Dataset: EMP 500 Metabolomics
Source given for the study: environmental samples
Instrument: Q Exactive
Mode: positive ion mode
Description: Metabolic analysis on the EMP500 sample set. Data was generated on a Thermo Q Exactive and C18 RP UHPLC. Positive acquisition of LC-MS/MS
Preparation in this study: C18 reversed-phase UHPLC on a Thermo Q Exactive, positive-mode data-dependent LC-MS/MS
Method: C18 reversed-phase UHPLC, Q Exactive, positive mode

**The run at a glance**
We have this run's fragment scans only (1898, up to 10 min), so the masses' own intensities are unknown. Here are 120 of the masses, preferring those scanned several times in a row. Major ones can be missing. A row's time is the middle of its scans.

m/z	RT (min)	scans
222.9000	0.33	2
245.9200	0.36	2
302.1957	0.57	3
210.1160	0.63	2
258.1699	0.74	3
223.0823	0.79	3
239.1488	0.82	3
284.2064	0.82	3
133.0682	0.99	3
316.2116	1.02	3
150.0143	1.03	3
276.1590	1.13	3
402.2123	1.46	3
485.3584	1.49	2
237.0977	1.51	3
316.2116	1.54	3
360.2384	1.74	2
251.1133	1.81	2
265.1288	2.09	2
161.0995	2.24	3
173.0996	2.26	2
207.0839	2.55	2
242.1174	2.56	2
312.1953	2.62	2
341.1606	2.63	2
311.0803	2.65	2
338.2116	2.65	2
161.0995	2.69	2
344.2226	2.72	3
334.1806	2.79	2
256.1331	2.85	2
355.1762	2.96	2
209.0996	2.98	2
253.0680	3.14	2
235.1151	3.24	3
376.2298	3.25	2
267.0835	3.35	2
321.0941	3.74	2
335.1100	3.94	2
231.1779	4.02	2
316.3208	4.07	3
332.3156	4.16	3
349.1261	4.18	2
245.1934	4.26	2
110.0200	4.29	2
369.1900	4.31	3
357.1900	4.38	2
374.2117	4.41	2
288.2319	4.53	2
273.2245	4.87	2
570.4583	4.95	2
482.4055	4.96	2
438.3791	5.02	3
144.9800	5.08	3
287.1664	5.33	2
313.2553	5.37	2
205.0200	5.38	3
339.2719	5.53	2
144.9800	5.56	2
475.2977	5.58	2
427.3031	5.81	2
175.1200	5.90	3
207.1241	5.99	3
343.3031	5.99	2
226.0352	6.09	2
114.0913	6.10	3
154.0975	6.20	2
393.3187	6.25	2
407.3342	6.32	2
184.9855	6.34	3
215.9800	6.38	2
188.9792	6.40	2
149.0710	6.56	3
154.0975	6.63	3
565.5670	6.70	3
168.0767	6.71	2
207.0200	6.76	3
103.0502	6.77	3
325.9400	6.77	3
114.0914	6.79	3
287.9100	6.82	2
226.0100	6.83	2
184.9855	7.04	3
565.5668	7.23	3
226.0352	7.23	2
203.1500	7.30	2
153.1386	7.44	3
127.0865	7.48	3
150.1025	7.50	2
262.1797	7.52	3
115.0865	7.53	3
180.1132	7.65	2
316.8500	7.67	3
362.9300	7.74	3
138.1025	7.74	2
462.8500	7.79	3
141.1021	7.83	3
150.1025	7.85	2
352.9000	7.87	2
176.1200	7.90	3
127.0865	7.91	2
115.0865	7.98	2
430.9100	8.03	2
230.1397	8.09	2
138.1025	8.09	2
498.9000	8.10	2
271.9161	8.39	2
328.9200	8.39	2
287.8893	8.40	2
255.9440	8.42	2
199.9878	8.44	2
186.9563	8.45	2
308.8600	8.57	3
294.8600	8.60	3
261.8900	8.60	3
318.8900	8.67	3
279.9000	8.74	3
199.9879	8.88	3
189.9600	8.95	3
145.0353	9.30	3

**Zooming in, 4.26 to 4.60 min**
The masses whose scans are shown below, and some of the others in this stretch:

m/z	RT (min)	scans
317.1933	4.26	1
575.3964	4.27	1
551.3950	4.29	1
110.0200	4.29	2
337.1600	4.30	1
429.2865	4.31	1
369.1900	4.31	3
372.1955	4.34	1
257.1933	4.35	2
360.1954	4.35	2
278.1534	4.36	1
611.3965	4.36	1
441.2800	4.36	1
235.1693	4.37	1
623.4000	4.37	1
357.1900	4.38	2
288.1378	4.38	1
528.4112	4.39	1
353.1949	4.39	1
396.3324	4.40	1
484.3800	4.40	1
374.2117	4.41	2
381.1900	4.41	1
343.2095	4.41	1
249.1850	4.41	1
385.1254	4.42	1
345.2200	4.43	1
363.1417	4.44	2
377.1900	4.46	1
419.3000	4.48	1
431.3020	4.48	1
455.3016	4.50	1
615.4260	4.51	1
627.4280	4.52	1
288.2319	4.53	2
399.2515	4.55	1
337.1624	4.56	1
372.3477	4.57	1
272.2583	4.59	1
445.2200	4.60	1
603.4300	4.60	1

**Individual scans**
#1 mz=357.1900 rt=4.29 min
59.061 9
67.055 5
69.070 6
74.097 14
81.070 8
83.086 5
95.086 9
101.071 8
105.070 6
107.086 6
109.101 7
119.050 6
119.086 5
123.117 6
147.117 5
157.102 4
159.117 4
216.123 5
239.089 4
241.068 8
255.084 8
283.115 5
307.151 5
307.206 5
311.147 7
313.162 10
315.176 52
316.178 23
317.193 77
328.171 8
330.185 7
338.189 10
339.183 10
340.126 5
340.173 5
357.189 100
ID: Best ion formula, uncertain: C18H29O7+. The call may need more than this one scan.

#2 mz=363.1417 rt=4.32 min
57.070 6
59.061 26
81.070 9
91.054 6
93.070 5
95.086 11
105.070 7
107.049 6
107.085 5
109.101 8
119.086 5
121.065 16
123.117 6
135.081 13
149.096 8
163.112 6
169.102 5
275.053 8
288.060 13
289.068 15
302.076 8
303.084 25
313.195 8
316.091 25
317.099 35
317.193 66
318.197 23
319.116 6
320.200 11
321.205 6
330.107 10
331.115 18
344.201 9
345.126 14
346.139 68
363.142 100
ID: Mass differences fit CH4O to 331.115, C2H6O to 317.099. By mass alone: 169.102 C13H13+, 163.112 C11H15O+, 149.096 C10H13O+, 135.081 C9H11O+, 123.117 C9H15+, 121.065 C8H9O+, 119.086 C9H11+, 109.101 C8H13+, 107.085 C8H11+, 107.049 C7H7O+, 105.070 C8H9+, 95.086 C7H11+, 93.070 C7H9+, 91.054 C7H7+, 81.070 C6H9+, 59.061 C2H7N2+, 57.070 C4H9+. Formula: undetermined. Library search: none.

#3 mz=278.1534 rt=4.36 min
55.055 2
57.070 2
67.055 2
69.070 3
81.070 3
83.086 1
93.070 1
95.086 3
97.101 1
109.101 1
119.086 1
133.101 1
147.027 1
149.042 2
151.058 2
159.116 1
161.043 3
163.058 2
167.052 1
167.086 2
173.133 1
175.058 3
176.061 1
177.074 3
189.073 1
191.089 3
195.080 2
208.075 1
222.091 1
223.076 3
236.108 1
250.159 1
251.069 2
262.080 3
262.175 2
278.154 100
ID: Mass differences fit CO to 250.159, C3H6 to 236.108, C4H8 to 222.091. By mass alone: 173.133 C13H17+, 159.116 C12H15+, 133.101 C10H13+, 119.086 C9H11+, 109.101 C8H13+, 97.101 C7H13+, 95.086 C7H11+, 93.070 C7H9+, 83.086 C6H11+, 81.070 C6H9+, 69.070 C5H9+, 67.055 C5H7+, 57.070 C4H9+, 55.055 C4H7+. Formula: undetermined. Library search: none.

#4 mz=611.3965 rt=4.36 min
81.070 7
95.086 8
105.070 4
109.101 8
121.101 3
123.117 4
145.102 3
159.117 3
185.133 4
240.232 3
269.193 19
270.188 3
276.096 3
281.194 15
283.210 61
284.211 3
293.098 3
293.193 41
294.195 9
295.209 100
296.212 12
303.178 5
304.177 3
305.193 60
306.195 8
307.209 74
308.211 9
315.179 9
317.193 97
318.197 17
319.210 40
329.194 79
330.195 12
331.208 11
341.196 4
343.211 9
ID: By mass alone: 109.101 C8H13+, 95.086 C7H11+, 81.070 C6H9+. Formula: undetermined. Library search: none.

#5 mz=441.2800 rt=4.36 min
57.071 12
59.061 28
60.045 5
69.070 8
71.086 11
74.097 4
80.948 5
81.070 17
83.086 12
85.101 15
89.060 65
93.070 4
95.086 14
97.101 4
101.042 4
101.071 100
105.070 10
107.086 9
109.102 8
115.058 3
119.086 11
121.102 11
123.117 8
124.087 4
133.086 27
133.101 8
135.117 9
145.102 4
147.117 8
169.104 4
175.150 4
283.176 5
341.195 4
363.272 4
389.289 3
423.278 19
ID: By mass alone: 147.117 C11H15+, 135.117 C10H15+, 133.101 C10H13+, 133.086 C6H13O3+, 123.117 C9H15+, 121.102 C9H13+, 119.086 C9H11+, 109.102 C8H13+, 107.086 C8H11+, 105.070 C8H9+, 101.071 C4H9N2O+, 95.086 C7H11+, 89.060 C4H9O2+, 85.101 C6H13+, 83.086 C6H11+, 81.070 C6H9+, 71.086 C5H11+, 69.070 C5H9+, 59.061 C2H7N2+, 57.071 C4H9+. Commonly read as 133.086 (polyethylene glycol unit), 89.060 (polyethylene glycol unit), though other structures fit. Formula: undetermined. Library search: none.

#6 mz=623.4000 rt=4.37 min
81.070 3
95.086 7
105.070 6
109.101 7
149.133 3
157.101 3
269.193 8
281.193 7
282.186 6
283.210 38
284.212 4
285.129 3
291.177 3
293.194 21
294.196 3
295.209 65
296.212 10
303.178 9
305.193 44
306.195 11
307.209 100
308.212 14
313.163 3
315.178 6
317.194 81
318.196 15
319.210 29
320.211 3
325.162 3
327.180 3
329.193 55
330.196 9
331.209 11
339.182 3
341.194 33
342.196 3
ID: By mass alone: 109.101 C8H13+, 105.070 C8H9+, 95.086 C7H11+. Formula: undetermined. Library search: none.

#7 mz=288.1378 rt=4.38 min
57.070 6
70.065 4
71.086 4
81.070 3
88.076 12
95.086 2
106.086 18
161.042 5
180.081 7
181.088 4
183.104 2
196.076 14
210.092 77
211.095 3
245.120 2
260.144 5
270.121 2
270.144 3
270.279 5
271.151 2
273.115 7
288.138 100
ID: Mass differences fit C6H6 to 210.092. Ranked ion formulas (unconfirmed): C20H18NO+ 0.69; C12H22N3O3S+ 0.31. If right, neutral C20H17NO, [M+H]+. Assuming C20H18NO+: assigned product ions: 260.144 C19H18N+, 210.092 C14H12NO+, 196.076 C13H10NO+, 180.081 C13H10N+, 88.076 C4H10NO+, 81.070 C6H9+, 70.065 C4H8N+, 57.070 C4H9+. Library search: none.

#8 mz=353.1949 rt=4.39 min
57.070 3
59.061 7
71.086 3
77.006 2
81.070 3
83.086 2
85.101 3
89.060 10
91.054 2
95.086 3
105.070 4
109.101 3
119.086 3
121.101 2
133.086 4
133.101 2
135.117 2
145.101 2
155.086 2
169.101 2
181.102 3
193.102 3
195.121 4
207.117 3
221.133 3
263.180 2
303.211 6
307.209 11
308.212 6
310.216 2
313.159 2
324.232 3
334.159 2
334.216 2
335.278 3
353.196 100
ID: Ion C17H30NaO6+, likely [M+Na]+ of C17H30O6; structure open. A better scan would help confirm this. (p = 0.79).
Annotated peaks: 353.196 = C17H30NaO6+ precursor | 193.102 = C15H13+ | 181.102 = C14H13+ | 169.101 = C13H13+ | 155.086 = C12H11+ | 145.101 = C11H13+ | 135.117 = C10H15+ | 133.101 = C10H13+ | 133.086 = C6H13O3+ | 121.101 = C9H13+ | 119.086 = C9H11+ | 109.101 = C8H13+ | 105.070 = C8H9+ | 95.086 = C7H11+ | 91.054 = C7H7+ | 89.060 = C4H9O2+ | 85.101 = C6H13+ | 83.086 = C6H11+ | 81.070 = C6H9+ | 71.086 = C5H11+ | 57.070 = C4H9+

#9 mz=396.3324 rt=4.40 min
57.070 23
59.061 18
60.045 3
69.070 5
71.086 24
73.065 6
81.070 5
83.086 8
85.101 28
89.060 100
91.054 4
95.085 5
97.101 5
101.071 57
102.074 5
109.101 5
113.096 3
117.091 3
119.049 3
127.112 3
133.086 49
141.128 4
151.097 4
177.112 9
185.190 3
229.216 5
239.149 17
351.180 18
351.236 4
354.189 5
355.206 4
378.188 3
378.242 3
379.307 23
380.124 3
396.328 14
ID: Ion C20H46NO6+, likely [M+NH4]+ of C20H42O6; structure open. (p = 0.94). Class: Organooxygen compounds.
Annotated peaks: 396.328 = C20H46NO6+ precursor | 379.307 = C20H43O6+ | 239.149 = C10H23O6+ | 177.112 = C8H17O4+ | 141.128 = C9H17O+ | 133.086 = C6H13O3+ | 109.101 = C8H13+ | 97.101 = C7H13+ | 95.085 = C7H11+ | 89.060 = C4H9O2+ | 85.101 = C6H13+ | 83.086 = C6H11+ | 81.070 = C6H9+ | 73.065 = C4H9O+ | 71.086 = C5H11+ | 69.070 = C5H9+ | 57.070 = C4H9+
Candidates for C20H42O6 [M+NH4]+, with the chance of each: 2-[2-[2-[2-(2-decoxyethoxy)ethoxy]ethoxy]ethoxy]ethanol, CCCCCCCCCCOCCOCCOCCOCCOCCO (52%) | CCCCC(C)CCCCOCCOCCOCCOCCOCCO (6%) | CCCCCCC(C)CCOCCOCCOCCOCCOCCO (5%) | CC(C)CCCCCCCOCCOCCOCCOCCOCCO (4%) | CCCCCC(C)CCCOCCOCCOCCOCCOCCO (4%) | something else (29%)

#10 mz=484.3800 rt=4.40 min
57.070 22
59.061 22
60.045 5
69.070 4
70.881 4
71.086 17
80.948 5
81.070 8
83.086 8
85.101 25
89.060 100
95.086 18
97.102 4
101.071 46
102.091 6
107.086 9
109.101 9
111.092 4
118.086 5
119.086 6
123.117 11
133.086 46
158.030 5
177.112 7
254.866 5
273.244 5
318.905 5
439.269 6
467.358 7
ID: By mass alone: 133.086 C6H13O3+, 123.117 C9H15+, 119.086 C9H11+, 109.101 C8H13+, 107.086 C8H11+, 102.091 C5H12NO+, 101.071 C4H9N2O+, 95.086 C7H11+, 89.060 C4H9O2+, 85.101 C6H13+, 83.086 C6H11+, 81.070 C6H9+, 71.086 C5H11+, 59.061 C2H7N2+, 57.070 C4H9+. Commonly read as 133.086 (polyethylene glycol unit), 89.060 (polyethylene glycol unit), though other structures fit. Formula: undetermined. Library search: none.

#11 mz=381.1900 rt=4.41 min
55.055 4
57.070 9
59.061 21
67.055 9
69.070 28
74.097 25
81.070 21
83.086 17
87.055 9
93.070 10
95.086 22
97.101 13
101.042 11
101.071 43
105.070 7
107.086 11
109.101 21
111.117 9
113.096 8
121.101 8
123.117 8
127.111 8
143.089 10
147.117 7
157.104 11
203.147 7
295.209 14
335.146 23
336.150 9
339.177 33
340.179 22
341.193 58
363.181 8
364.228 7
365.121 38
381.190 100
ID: Best ion formula, uncertain: C20H29O7+. The call may need more than this one scan.

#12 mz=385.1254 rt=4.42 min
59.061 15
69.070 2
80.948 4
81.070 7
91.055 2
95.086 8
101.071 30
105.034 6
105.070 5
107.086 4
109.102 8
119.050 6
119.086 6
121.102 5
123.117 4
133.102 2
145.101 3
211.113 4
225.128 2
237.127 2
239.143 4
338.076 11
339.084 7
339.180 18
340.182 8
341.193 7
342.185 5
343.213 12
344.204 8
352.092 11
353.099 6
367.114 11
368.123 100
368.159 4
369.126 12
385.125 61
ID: Best ion formula, uncertain: C19H22NaO7+. (p = 0.66).
Annotated peaks: 385.125 = C19H22NaO7+ precursor | 368.123 = C19H21NaO6+• | 367.114 = C19H20NaO6+ | 353.099 = C18H18NaO6+ | 339.084 = C17H16NaO6+ | 123.117 = C9H15+ | 121.102 = C9H13+ | 119.086 = C9H11+ | 119.050 = C8H7O+ | 109.102 = C8H13+ | 105.070 = C8H9+ | 105.034 = C7H5O+ | 95.086 = C7H11+ | 81.070 = C6H9+

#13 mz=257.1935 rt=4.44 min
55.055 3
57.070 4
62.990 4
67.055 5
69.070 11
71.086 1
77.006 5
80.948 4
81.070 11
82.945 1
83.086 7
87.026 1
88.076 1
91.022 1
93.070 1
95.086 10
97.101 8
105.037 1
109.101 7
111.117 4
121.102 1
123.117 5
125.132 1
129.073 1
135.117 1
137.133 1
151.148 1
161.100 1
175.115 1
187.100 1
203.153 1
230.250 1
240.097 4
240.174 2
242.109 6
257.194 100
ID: Ranked ion formulas (unconfirmed): C15H29OS+ 0.75. Assuming C15H29OS+: fragments: 175.115 C9H19OS+, 161.100 C8H17OS+, 151.148 C11H19+, 137.133 C10H17+, 135.117 C10H15+, 129.073 C7H13S+, 125.132 C9H17+, 123.117 C9H15+, 121.102 C9H13+, 111.117 C8H15+, 109.101 C8H13+, 105.037 C4H9OS+, 97.101 C7H13+, 95.086 C7H11+, 93.070 C7H9+, 91.022 C3H7OS+, 87.026 C4H7S+, 83.086 C6H11+, 81.070 C6H9+, 77.006 C2H5OS+, 71.086 C5H11+, 69.070 C5H9+, 67.055 C5H7+, 62.990 CH3OS+, 57.070 C4H9+, 55.055 C4H7+. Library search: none.

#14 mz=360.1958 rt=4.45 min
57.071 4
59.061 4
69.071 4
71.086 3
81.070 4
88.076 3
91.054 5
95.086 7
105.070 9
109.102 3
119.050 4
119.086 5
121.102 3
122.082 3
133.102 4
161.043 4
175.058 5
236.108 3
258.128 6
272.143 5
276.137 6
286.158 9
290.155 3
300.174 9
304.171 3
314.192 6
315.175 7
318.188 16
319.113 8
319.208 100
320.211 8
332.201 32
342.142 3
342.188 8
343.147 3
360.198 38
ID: Mass differences fit CO to 332.201. By mass alone: 119.086 C9H11+, 105.070 C8H9+, 95.086 C7H11+. Formula: undetermined. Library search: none.

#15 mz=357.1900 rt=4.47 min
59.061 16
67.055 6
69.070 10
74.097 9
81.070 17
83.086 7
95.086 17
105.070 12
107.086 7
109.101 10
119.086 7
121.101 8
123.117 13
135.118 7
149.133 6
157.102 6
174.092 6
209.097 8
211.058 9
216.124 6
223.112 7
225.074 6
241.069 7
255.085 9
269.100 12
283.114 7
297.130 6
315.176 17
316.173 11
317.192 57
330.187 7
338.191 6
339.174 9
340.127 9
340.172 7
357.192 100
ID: By mass alone: 149.133 C11H17+, 123.117 C9H15+, 121.101 C9H13+, 119.086 C9H11+, 109.101 C8H13+, 107.086 C8H11+, 105.070 C8H9+, 95.086 C7H11+, 83.086 C6H11+, 81.070 C6H9+, 74.097 C4H12N+, 69.070 C5H9+, 67.055 C5H7+, 59.061 C2H7N2+. Formula: undetermined. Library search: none.

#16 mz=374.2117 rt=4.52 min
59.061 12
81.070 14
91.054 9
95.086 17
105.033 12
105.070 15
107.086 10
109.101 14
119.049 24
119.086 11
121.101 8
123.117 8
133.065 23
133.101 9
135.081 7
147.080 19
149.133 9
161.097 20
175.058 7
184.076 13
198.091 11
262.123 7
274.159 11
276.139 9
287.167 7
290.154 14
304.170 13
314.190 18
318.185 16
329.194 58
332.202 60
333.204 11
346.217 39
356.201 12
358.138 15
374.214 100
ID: Best ion formula, uncertain: C25H28NO2+. (p = 0.67).
Annotated peaks: 374.214 = C25H28NO2+ precursor | 356.201 = C25H26NO+ | 346.217 = C24H28NO+ | 332.202 = C23H26NO+ | 318.185 = C22H24NO+ | 314.190 = C23H24N+ | 304.170 = C21H22NO+ | 290.154 = C20H20NO+ | 287.167 = C21H21N+• | 276.139 = C19H18NO+ | 274.159 = C20H20N+ | 262.123 = C18H16NO+ | 198.091 = C13H12NO+ | 184.076 = C12H10NO+ | 161.097 = C11H13O+ | 149.133 = C11H17+ | 147.080 = C10H11O+ | 135.081 = C9H11O+ | 133.101 = C10H13+ | 133.065 = C9H9O+ | 123.117 = C9H15+ | 121.101 = C9H13+ | 119.086 = C9H11+ | 119.049 = C8H7O+ | 109.101 = C8H13+ | 107.086 = C8H11+ | 105.070 = C8H9+ | 105.033 = C7H5O+ | 95.086 = C7H11+ | 91.054 = C7H7+ | 81.070 = C6H9+

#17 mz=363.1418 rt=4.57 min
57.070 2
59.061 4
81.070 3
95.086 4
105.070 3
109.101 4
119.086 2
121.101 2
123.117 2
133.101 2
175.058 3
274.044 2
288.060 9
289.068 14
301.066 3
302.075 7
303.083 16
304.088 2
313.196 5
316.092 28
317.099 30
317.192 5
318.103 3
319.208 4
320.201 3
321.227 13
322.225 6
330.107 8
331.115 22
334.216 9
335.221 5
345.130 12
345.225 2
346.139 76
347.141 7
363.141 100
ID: Mass differences fit H2O to 345.130, CH4O to 331.115, C2H6O to 317.099. Ranked ion formulas (unconfirmed): C12H28O10P+ 0.55; C17H24NaO7+ 0.22; C23H23O2S+ 0.18. If right, neutral C12H27O10P, [M+H]+. Assuming C12H28O10P+: fragments: 345.130 C12H26O9P+, 331.115 C11H24O9P+, 317.099 C10H22O9P+, 303.083 C9H20O9P+, 289.068 C8H18O9P+, 109.101 C8H13+, 95.086 C7H11+, 81.070 C6H9+. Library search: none.

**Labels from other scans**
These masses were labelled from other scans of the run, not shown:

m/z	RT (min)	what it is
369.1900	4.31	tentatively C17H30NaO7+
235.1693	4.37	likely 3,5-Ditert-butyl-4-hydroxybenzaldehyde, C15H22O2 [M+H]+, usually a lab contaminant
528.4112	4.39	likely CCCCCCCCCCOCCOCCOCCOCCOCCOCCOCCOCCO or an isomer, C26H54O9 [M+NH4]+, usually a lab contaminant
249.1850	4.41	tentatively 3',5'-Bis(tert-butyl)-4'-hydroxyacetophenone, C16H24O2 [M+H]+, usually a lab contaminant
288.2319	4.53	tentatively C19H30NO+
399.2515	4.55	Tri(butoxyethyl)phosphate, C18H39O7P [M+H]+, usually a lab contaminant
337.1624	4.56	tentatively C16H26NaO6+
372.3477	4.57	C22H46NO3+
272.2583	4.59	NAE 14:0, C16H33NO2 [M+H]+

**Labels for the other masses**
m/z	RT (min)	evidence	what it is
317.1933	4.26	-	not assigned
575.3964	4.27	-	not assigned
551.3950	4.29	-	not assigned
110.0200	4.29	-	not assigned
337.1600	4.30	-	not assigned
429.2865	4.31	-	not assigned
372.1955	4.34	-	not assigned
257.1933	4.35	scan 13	not assigned
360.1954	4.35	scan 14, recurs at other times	not assigned (perhaps background, or a peak's tail)
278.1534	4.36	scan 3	not assigned
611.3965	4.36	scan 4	not assigned
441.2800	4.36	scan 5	not assigned
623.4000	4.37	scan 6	not assigned
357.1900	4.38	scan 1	tentatively C18H29O7+
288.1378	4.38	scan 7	not assigned
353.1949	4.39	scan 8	probably C17H30O6 [M+Na]+
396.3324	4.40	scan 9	probably C20H42O6 [M+NH4]+
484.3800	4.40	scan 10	not assigned
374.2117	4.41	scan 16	tentatively C25H28NO2+
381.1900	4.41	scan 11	tentatively C20H29O7+
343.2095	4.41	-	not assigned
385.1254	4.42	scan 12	tentatively C19H22NaO7+
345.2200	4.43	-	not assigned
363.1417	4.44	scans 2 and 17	not assigned
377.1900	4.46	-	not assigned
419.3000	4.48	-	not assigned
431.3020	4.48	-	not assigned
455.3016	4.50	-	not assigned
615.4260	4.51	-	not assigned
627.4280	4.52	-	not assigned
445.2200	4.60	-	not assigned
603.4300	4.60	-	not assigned